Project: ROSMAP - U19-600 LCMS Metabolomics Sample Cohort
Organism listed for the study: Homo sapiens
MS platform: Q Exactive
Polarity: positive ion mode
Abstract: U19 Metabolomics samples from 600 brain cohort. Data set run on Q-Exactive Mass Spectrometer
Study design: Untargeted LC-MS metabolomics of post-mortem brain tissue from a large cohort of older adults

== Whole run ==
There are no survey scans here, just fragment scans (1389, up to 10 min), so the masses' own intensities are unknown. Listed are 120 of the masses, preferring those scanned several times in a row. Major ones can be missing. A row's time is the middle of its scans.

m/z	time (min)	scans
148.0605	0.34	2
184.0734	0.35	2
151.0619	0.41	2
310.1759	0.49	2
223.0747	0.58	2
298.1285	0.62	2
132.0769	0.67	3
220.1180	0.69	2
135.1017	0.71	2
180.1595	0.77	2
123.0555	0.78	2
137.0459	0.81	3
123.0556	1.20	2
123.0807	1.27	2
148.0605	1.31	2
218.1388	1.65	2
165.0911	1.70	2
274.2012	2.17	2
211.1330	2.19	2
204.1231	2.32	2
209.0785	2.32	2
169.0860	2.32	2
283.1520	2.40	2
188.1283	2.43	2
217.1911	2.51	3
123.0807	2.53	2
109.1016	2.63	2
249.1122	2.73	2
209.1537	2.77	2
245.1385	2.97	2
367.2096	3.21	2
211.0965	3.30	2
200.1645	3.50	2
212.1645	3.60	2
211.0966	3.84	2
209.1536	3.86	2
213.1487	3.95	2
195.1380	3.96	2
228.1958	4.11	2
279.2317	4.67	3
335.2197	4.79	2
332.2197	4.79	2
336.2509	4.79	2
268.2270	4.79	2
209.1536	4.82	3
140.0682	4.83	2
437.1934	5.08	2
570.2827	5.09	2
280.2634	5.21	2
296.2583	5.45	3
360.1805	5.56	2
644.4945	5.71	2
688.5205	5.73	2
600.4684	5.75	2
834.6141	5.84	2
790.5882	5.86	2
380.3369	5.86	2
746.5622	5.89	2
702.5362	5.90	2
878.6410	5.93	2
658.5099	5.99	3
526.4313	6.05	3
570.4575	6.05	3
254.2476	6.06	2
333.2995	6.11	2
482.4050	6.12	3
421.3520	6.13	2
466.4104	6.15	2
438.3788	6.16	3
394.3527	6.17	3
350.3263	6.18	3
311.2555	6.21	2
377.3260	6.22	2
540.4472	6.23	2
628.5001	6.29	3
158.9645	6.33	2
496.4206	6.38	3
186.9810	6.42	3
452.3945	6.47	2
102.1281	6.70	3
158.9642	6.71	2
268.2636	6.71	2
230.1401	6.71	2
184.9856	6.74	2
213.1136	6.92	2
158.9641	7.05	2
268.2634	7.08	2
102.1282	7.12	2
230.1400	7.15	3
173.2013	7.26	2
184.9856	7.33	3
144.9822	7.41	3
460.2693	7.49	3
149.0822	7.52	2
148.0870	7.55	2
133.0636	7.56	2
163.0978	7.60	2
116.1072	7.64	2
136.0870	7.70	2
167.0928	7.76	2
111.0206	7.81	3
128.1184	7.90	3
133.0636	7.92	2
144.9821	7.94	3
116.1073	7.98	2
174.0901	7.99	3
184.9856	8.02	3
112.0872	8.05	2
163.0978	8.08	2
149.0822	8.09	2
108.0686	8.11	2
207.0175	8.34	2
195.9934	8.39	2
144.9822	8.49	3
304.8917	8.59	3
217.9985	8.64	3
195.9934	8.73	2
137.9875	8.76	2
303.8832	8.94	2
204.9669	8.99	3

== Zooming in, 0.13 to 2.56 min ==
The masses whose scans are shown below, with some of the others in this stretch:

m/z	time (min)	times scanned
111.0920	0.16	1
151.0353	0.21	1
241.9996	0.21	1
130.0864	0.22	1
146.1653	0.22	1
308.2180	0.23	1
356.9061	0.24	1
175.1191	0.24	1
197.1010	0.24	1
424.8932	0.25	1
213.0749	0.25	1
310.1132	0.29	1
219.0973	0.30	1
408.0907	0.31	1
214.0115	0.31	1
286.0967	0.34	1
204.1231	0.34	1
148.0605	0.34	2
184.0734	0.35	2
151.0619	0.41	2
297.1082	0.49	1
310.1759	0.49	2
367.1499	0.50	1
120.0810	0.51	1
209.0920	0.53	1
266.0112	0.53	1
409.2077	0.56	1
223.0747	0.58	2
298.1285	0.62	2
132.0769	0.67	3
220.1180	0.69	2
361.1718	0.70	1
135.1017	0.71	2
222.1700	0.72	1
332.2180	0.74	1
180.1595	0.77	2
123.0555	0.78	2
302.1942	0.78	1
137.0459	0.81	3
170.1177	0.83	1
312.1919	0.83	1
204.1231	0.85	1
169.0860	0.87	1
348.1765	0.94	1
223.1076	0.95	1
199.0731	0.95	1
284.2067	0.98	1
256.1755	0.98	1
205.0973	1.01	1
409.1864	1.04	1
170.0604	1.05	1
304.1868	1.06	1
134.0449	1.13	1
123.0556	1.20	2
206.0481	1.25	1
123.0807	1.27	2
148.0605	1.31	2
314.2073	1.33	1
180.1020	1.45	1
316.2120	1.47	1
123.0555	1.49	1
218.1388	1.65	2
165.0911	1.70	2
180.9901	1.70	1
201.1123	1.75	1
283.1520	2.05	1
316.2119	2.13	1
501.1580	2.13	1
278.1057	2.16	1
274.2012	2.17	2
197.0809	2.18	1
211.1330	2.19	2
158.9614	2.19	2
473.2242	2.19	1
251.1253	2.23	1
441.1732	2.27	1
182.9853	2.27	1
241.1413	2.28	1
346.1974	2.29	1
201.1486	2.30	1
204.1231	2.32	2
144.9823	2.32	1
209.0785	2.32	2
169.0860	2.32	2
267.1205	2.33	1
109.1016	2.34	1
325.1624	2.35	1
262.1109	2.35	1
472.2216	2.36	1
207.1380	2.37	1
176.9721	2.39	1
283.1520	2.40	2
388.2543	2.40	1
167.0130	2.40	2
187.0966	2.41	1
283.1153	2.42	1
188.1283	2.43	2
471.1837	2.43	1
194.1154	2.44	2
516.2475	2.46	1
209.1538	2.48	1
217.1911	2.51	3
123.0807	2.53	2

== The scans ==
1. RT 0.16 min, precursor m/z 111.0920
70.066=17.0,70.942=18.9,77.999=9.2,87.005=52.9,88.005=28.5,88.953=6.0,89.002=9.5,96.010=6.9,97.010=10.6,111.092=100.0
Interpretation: Tentative composition C6H11N2+. A better scan would help confirm this.

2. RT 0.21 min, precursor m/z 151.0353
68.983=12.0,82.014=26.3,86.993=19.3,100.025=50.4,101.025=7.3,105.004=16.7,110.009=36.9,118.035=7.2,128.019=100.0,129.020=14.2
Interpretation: Likely magnesium adduct ion: MgC5H7N2O2+. Estimated probability 0.79.

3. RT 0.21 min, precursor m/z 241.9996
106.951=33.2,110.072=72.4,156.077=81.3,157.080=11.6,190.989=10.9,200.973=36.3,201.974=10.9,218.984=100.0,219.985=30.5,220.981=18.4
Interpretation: Likely inorganic or metal-containing ion. A better scan would help confirm this. Estimated probability 0.78.

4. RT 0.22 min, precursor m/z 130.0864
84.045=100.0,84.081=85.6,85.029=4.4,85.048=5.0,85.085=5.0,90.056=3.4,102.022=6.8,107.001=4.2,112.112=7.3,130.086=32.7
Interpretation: [M+H]+ of C6H11NO2; best candidate, uncertain: Pipecolic acid, O=C(O)C1CCCCN1. Estimated probability 0.68. Class: Carboxylic acids and derivatives.
Peaks: 130.086: precursor | 85.029: C4H5O2+ | 84.081: C5H10N+ | 84.045: C4H6NO+
Candidates for C6H11NO2 [M+H]+, with the chance of each: Pipecolic acid, O=C(O)C1CCCCN1, p=0.68 | other, p=0.32

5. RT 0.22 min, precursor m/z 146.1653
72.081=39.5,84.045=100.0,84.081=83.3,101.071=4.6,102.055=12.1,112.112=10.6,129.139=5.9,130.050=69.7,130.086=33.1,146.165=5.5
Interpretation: The ion is C7H20N3+. Some main peaks are unassigned, so the spectrum may be mixed.

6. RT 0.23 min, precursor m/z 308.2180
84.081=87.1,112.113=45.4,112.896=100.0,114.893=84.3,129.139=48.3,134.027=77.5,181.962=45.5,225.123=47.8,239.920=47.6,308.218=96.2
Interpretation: Tentative composition C13H30N3O5+. Some main peaks are unassigned, so the spectrum may be mixed.

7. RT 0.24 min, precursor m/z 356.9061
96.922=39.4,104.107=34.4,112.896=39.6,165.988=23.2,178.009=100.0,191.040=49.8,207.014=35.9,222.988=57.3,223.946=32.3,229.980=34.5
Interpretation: Likely inorganic or metal-containing ion. A better scan would help confirm this. Estimated probability 0.78.

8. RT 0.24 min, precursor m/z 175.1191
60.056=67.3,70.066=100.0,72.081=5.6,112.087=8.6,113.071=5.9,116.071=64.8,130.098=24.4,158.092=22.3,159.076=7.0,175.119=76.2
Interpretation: Level 2: Arginine | C6H14N4O2 | [M+H]+ | C(N)(CCCNC(=N)N)C(=O)O. Belongs to Organic acids and derivatives / Carboxylic acids and derivatives.
Peaks: 175.119: precursor | 158.092: C6H12N3O2+ | 130.098: C5H12N3O+ | 116.071: C5H10NO2+ (*CCCC(N)C(=O)O) | 113.071: C5H9N2O+ | 112.087: C5H10N3+ | 72.081: C4H10N+ | 70.066: C4H8N+

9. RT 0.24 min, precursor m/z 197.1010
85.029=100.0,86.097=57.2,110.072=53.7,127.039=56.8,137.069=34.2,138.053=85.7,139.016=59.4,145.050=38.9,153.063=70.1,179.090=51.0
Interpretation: Appears at about the same time as scan 8, and together they fit one molecule, C6H14N4O2, as [M+H]+ there and [M+Na]+ here. Without that clue: Neutral losses: H2O to 179.090. Candidate ion formulas, none certain: C6H14N4NaO2+, score 0.36. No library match.

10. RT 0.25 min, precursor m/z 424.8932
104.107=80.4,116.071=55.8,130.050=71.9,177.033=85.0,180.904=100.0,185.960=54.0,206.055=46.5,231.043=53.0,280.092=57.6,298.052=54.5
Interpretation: Small ions: 130.050 C5H8NO3+, 116.071 C5H10NO2+, 104.107 C5H14NO+. Formula: undetermined. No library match.

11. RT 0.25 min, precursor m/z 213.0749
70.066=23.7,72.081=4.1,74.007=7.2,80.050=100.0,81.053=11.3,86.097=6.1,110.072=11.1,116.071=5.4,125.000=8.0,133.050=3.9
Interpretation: Comes out with scan 8, and together they fit one molecule, C6H14N4O2, as [M+H]+ there and [M+K]+ here. [M+K]+ of C6H14N4O2; best candidate, uncertain: Arginine, NC(N)=NCCCC(N)C(=O)O. A better scan would help confirm this. Estimated probability 0.53.
Peaks: 125.000: C4H6KO2+ | 116.071: C5H10NO2+ | 110.072: C5H8N3+ | 86.097: C5H12N+ | 80.050: C5H6N+ | 72.081: C4H10N+ | 70.066: C4H8N+
Candidates for C6H14N4O2 [M+K]+, with the chance of each: Arginine, NC(N)=NCCCC(N)C(=O)O, p=0.53 | other, p=0.47

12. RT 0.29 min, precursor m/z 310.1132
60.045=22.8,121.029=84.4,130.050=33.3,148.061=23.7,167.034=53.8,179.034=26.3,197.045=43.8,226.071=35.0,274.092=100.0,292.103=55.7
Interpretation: [M+H]+ of C11H19NO9; best candidate, uncertain: N-acetylneuraminate, CC(=O)NC1C(O)CC(O)(C(=O)O)OC1C(O)C(O)CO. Estimated probability 0.62. Class: Organooxygen compounds.
Peaks: 292.103: C11H18NO8+ | 274.092: C11H16NO7+ | 226.071: C10H12NO5+ | 197.045: C9H9O5+ | 179.034: C9H7O4+ | 167.034: C8H7O4+ | 148.061: C5H10NO4+ | 130.050: C5H8NO3+ | 121.029: C7H5O2+ | 60.045: C2H6NO+
Candidates for C11H19NO9 [M+H]+, with the chance of each: N-acetylneuraminate, CC(=O)NC1C(O)CC(O)(C(=O)O)OC1C(O)C(O)CO, p=0.62 | Aceneuramic acid, CC(=O)NC(C(O)CC(=O)C(=O)O)C(O)C(O)C(O)CO, p=0.08 | CC(=O)NC(C(O)C(O)CO)C1OC(O)(C(=O)O)CC1O, p=0.04 | CC(=O)NC1C(O)CC2(OC1C(O)C(O)CO)OC2(O)O, p=0.03 | other, p=0.23

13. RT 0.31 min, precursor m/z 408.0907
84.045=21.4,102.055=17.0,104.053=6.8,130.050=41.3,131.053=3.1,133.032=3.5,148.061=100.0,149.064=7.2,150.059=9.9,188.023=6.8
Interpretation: Small ions: 130.050 C5H8NO3+, 102.055 C4H8NO2+, 84.045 C4H6NO+. Candidate ion formulas, none certain: C22H18NO5S+, score 0.34. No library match.

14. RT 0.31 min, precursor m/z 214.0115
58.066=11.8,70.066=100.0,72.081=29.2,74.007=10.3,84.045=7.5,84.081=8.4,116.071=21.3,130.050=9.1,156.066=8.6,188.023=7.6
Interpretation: Small ions: 130.050 C5H8NO3+. Formula: undetermined. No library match.

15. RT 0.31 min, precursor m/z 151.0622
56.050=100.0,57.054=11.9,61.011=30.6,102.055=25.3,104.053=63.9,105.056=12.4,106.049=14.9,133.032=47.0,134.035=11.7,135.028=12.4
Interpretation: Likely Methionine, CSCCC(N)C(=O)O (C5H11NO2S, [M+H]+). Estimated probability 0.77. Class: Carboxylic acids and derivatives. The selected precursor is its M+1 isotope peak.

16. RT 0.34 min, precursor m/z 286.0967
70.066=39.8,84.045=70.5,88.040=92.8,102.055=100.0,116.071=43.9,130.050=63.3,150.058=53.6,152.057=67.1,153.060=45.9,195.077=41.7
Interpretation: Small ions: 130.050 C5H8NO3+, 116.071 C5H10NO2+, 102.055 C4H8NO2+, 88.040 C3H6NO2+, 84.045 C4H6NO+. Formula: undetermined. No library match.

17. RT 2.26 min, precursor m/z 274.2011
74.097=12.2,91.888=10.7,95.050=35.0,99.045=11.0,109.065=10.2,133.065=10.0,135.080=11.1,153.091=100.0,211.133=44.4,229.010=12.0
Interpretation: Tentative composition C14H28NO4+. Estimated probability 0.72.
Peaks: 211.133: C12H19O3+ | 135.080: C9H11O+ | 133.065: C9H9O+ | 109.065: C7H9O+ | 99.045: C5H7O2+ | 95.050: C6H7O+

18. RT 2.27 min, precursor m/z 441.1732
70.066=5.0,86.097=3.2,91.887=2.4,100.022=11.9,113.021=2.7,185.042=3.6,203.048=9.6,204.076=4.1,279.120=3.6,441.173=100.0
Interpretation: Small ions: 86.097 C5H12N+, 70.066 C4H8N+. Formula: undetermined. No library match.

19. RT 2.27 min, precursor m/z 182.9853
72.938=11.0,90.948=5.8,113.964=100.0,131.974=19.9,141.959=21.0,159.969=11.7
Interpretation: Likely inorganic or metal-containing ion. Estimated probability 0.80.

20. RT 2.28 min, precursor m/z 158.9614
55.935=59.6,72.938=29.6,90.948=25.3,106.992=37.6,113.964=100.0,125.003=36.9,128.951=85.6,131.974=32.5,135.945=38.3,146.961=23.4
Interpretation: Likely salt cluster ion. Estimated probability 0.80.

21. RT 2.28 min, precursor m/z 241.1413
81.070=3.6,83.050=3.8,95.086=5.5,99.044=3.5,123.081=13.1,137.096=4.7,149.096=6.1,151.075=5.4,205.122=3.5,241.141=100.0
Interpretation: Neutral losses: 2 H2O to 205.122. Formula: undetermined. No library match.

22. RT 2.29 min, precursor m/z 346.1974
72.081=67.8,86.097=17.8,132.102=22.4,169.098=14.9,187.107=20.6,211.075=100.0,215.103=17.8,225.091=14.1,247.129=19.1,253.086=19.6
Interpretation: C15H28N3O6+; most likely C15H27N3O6 as [M+H]+. No structure assigned. Estimated probability 0.98. Class: Polypeptides.
Peaks: 247.129: C10H19N2O5+ | 215.103: C9H15N2O4+ | 187.107: C8H15N2O3+ | 169.098: C8H13N2O2+ | 132.102: C6H14NO2+ | 86.097: C5H12N+ | 72.081: C4H10N+

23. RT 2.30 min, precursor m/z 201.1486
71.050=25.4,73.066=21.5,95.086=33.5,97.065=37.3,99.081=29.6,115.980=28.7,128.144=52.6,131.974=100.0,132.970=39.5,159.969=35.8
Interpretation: Small ions: 128.144 C8H18N+, 99.081 C6H11O+, 97.065 C6H9O+, 95.086 C7H11+. Formula: undetermined. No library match.

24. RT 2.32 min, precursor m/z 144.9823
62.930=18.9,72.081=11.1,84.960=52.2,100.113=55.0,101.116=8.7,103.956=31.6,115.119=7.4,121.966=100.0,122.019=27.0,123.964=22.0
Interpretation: Likely inorganic or metal-containing ion. Estimated probability 0.80.

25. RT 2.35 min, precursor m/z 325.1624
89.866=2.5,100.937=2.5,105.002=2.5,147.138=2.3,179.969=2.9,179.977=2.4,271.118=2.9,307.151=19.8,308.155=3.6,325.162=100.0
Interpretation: Tentative composition C15H26NaO6+.

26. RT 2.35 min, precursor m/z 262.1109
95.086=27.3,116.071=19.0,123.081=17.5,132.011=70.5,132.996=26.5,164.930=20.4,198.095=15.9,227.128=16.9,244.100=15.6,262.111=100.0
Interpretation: C11H20NO4S+; most likely C11H19NO4S as [M+H]+. No structure assigned. Estimated probability 0.78. Class: Carboxylic acids and derivatives.
Peaks: 262.111: precursor | 244.100: C11H18NO3S+ | 198.095: C10H16NOS+ | 132.996: C4H5O3S+ | 132.011: C4H6NO2S+ | 123.081: C8H11O+ | 116.071: C5H10NO2+ | 95.086: C7H11+
Candidates for C11H19NO4S [M+H]+, with the chance of each: O=C(O)CCCCCCC1NC(C(=O)O)CS1 (in silico), p=0.20 | other, p=0.80

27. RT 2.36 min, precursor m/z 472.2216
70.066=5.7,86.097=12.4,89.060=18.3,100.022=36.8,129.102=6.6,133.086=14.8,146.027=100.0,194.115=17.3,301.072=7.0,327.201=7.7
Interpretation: Small ions: 133.086 C6H13O3+, 129.102 C6H13N2O+, 89.060 C4H9O2+, 86.097 C5H12N+. Candidate ion formulas, none certain: C19H38NO10S+, score 0.14. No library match.

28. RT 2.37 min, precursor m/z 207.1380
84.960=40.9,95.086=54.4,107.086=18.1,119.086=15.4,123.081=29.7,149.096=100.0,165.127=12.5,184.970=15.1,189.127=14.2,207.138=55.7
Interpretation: C13H19O2+; most likely C13H18O2 as [M+H]+. No structure assigned. Estimated probability 0.87.
Peaks: 207.138: precursor | 189.127: C13H17O+ | 165.127: C11H17O+ | 149.096: C10H13O+ | 123.081: C8H11O+ | 119.086: C9H11+ | 107.086: C8H11+ | 95.086: C7H11+
Candidates for C13H18O2 [M+H]+, with the chance of each: 3,5,5-trimethyl-4-[(E)-3-oxobut-1-enyl]cyclohex-3-en-1-one, CC(=O)C=CC1=C(C)CC(=O)CC1(C)C, p=0.07 | 4-Oxo-b-ionone, CC(=O)C=CC1=C(C)C(=O)CCC1(C)C, p=0.03 | other, p=0.90

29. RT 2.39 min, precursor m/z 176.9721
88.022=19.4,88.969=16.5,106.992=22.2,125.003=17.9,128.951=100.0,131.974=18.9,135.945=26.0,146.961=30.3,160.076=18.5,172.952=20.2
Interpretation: Likely inorganic or metal-containing ion. Estimated probability 0.80.

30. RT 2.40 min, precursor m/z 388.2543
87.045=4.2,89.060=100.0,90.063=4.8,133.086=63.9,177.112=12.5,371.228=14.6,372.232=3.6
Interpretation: Likely Octaethylene glycol, OCCOCCOCCOCCOCCOCCOCCOCCO (C16H34O9, [M+NH4]+). Estimated probability 0.90. Class: Organooxygen compounds.
Peaks: 371.228: C16H35O9+ | 177.112: C8H17O4+ (*CCOCCOCCOCCO) | 133.086: C6H13O3+ (*CCOCCOCCO) | 89.060: C4H9O2+ (*CCOCCO) | 87.045: C4H7O2+
Candidates for C16H34O9 [M+NH4]+, with the chance of each: Octaethylene glycol, OCCOCCOCCOCCOCCOCCOCCOCCO, p=0.90 | other, p=0.10

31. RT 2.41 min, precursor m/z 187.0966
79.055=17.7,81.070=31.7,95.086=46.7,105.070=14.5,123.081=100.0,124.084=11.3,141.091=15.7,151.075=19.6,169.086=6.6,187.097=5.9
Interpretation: The ion is C9H15O4+. Estimated probability 1.00.
Peaks: 187.097: precursor | 169.086: C9H13O3+ | 151.075: C9H11O2+ | 141.091: C8H13O2+ | 123.081: C8H11O+ | 105.070: C8H9+ | 95.086: C7H11+ | 81.070: C6H9+ | 79.055: C6H7+

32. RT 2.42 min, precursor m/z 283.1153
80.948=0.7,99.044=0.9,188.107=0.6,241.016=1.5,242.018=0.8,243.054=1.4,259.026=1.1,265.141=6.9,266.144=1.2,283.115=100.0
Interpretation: The ion is C12H20NaO6+. This ion alone may not settle the call.

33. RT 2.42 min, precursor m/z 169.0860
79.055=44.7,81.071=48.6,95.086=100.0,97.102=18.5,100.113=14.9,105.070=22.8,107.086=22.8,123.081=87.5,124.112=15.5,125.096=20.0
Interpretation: The ion is C9H13O3+. Estimated probability 1.00.
Peaks: 125.096: C8H13O+ | 123.081: C8H11O+ | 107.086: C8H11+ | 105.070: C8H9+ | 97.102: C7H13+ | 95.086: C7H11+ | 81.071: C6H9+ | 79.055: C6H7+

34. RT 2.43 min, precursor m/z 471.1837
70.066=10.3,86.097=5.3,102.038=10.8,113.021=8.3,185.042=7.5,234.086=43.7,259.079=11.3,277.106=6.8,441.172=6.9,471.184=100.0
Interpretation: Small ions: 86.097 C5H12N+. Formula: undetermined. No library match.

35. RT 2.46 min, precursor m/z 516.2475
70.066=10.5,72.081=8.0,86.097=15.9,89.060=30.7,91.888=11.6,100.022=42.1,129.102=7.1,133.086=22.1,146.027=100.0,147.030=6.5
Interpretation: Small ions: 133.086 C6H13O3+, 129.102 C6H13N2O+, 89.060 C4H9O2+, 86.097 C5H12N+, 72.081 C4H10N+. Candidate ion formulas, none certain: C21H42NO11S+, score 0.20. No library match.

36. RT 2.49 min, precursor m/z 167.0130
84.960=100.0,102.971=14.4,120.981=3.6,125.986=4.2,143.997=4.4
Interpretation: Likely inorganic or metal-containing ion. Estimated probability 0.80.

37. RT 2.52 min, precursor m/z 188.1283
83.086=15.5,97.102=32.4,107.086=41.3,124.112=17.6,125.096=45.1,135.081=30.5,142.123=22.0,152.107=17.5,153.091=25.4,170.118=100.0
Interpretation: [M+H]+ of C9H17NO3; best candidate, uncertain: 9-amino-9-oxononanoic acid, NC(=O)CCCCCCCC(=O)O. Estimated probability 0.52. Class: Fatty Acyls.
Peaks: 170.118: C9H16NO2+ | 153.091: C9H13O2+ | 152.107: C9H14NO+ | 142.123: C8H16NO+ | 135.081: C9H11O+ | 125.096: C8H13O+ | 124.112: C8H14N+ | 107.086: C8H11+ | 97.102: C7H13+ | 83.086: C6H11+
Candidates for C9H17NO3 [M+H]+, with the chance of each: 9-amino-9-oxononanoic acid, NC(=O)CCCCCCCC(=O)O, p=0.52 | 8-amino-7-oxononanoic acid, CC(N)C(=O)CCCCCC(=O)O, p=0.07 | 8-amino-2-methyl-8-oxooctanoic acid, CC(CCCCCC(N)=O)C(=O)O, p=0.05 | other, p=0.36

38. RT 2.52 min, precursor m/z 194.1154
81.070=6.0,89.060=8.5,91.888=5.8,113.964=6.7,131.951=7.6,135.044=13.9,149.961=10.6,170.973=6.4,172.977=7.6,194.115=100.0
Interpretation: The ion is C9H17NNaO2+. This ion alone may not settle the call.

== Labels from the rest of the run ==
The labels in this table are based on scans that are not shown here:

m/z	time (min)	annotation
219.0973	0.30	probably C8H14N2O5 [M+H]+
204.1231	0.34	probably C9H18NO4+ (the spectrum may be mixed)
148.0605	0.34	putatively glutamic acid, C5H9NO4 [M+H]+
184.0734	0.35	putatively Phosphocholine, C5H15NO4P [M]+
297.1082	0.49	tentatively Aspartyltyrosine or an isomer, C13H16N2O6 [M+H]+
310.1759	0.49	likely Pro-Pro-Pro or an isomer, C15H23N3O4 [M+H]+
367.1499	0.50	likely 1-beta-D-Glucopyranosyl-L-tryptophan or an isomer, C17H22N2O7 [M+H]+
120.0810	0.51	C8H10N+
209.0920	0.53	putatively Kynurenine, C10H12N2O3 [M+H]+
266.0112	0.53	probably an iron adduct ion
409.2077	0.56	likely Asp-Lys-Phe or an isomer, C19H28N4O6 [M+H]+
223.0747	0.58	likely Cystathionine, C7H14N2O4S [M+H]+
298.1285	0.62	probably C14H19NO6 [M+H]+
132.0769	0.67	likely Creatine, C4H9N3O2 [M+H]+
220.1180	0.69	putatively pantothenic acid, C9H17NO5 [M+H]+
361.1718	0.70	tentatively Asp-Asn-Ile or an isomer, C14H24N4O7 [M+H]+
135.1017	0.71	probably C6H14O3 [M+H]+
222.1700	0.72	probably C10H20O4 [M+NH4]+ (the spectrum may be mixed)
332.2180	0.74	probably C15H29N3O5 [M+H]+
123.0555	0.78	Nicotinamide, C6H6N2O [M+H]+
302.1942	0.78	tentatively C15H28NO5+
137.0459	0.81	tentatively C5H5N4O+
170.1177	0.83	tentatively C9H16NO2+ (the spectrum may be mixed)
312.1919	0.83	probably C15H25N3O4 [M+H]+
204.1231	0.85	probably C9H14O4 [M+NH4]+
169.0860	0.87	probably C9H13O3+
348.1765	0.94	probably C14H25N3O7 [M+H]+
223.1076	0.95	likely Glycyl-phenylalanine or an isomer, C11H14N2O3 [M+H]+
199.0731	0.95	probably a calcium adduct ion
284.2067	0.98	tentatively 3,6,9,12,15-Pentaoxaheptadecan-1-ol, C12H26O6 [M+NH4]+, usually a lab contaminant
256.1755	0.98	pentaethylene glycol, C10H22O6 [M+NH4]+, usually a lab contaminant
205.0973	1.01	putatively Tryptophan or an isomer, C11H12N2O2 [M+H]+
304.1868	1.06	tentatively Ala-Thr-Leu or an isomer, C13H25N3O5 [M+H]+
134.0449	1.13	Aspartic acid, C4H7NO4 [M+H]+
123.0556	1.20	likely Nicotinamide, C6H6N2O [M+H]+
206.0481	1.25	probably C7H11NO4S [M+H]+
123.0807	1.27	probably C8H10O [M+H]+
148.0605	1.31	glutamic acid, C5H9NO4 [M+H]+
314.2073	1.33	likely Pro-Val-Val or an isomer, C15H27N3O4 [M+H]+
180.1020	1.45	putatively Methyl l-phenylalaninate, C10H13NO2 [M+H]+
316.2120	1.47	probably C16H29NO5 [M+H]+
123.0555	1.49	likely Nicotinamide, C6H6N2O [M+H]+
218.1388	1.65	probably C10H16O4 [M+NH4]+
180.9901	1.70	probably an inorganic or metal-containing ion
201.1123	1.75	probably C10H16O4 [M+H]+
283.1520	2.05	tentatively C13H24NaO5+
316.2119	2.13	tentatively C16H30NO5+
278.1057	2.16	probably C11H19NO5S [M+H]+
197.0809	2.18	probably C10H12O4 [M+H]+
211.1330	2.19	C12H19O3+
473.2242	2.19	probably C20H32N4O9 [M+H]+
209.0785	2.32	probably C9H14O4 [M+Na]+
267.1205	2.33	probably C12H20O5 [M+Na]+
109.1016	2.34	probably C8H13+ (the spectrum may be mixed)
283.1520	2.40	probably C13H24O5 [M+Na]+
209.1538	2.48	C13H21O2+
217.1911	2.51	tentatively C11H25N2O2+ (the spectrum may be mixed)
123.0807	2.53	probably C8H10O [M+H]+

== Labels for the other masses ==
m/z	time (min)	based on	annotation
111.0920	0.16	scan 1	tentatively C6H11N2+
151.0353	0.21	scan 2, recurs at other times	probably a magnesium adduct ion (perhaps background, or a peak's tail)
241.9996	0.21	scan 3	probably an inorganic or metal-containing ion
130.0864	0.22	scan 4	tentatively Pipecolic acid, C6H11NO2 [M+H]+
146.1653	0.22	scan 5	probably C7H20N3+ (the spectrum may be mixed)
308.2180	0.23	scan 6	tentatively C13H30N3O5+ (the spectrum may be mixed)
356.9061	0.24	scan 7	probably an inorganic or metal-containing ion
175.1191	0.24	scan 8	putatively Arginine, C6H14N4O2 [M+H]+
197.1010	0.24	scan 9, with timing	probably [M+Na]+ of the molecule that gives 175.1191 (putatively Arginine)
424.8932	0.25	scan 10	unknown
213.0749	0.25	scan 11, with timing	probably [M+K]+ of the molecule that gives 175.1191 (putatively Arginine)
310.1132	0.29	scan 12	tentatively N-acetylneuraminate, C11H19NO9 [M+H]+
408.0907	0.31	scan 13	unknown
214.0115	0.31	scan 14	unknown
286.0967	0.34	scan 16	unknown
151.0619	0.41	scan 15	perhaps an isotope peak of C5H12NO2S+
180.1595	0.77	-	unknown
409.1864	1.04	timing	probably [2M+H]+ of the molecule that gives 205.0973 (putatively Tryptophan or an isomer)
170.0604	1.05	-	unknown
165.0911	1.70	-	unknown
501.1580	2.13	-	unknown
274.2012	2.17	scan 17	tentatively C14H28NO4+
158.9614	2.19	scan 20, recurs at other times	probably a salt cluster ion (perhaps background, or a peak's tail)
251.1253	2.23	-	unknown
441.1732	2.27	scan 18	unknown
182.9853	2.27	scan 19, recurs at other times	probably an inorganic or metal-containing ion (perhaps background, or a peak's tail)
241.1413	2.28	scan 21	unknown
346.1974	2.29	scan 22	probably C15H27N3O6 [M+H]+
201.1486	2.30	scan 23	unknown
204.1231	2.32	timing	probably [M+NH4]+ of the molecule that gives 209.0785 (C9H14O4)
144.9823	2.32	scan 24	probably an inorganic or metal-containing ion
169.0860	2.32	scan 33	C9H13O3+
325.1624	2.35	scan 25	tentatively C15H26NaO6+
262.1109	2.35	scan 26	probably C11H19NO4S [M+H]+
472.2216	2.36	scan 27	unknown
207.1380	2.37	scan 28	probably C13H18O2 [M+H]+
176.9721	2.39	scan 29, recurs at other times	probably an inorganic or metal-containing ion (perhaps background, or a peak's tail)
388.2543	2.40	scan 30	likely Octaethylene glycol, C16H34O9 [M+NH4]+, usually a lab contaminant
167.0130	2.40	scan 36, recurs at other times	probably an inorganic or metal-containing ion (perhaps background, or a peak's tail)
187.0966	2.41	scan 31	C9H15O4+
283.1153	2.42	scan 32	probably C12H20NaO6+
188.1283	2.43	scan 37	tentatively 9-amino-9-oxononanoic acid, C9H17NO3 [M+H]+
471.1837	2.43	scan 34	unknown
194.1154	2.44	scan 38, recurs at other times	probably C9H17NNaO2+ (perhaps background, or a peak's tail)
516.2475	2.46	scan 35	unknown

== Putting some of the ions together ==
- At 0.24 min, 3 masses probably come from one molecule, putatively Arginine (C6H14N4O2): 175.1191 [M+H]+, 197.1010 [M+Na]+ and 213.0749 [M+K]+.
- At 1.01 min, 2 masses probably come from one molecule, putatively Tryptophan or an isomer (C11H12N2O2): 205.0973 [M+H]+ and 409.1864 [2M+H]+.
- At 2.32 min, 2 masses probably come from one molecule, C9H14O4: 209.0785 [M+Na]+ and 204.1231 [M+NH4]+.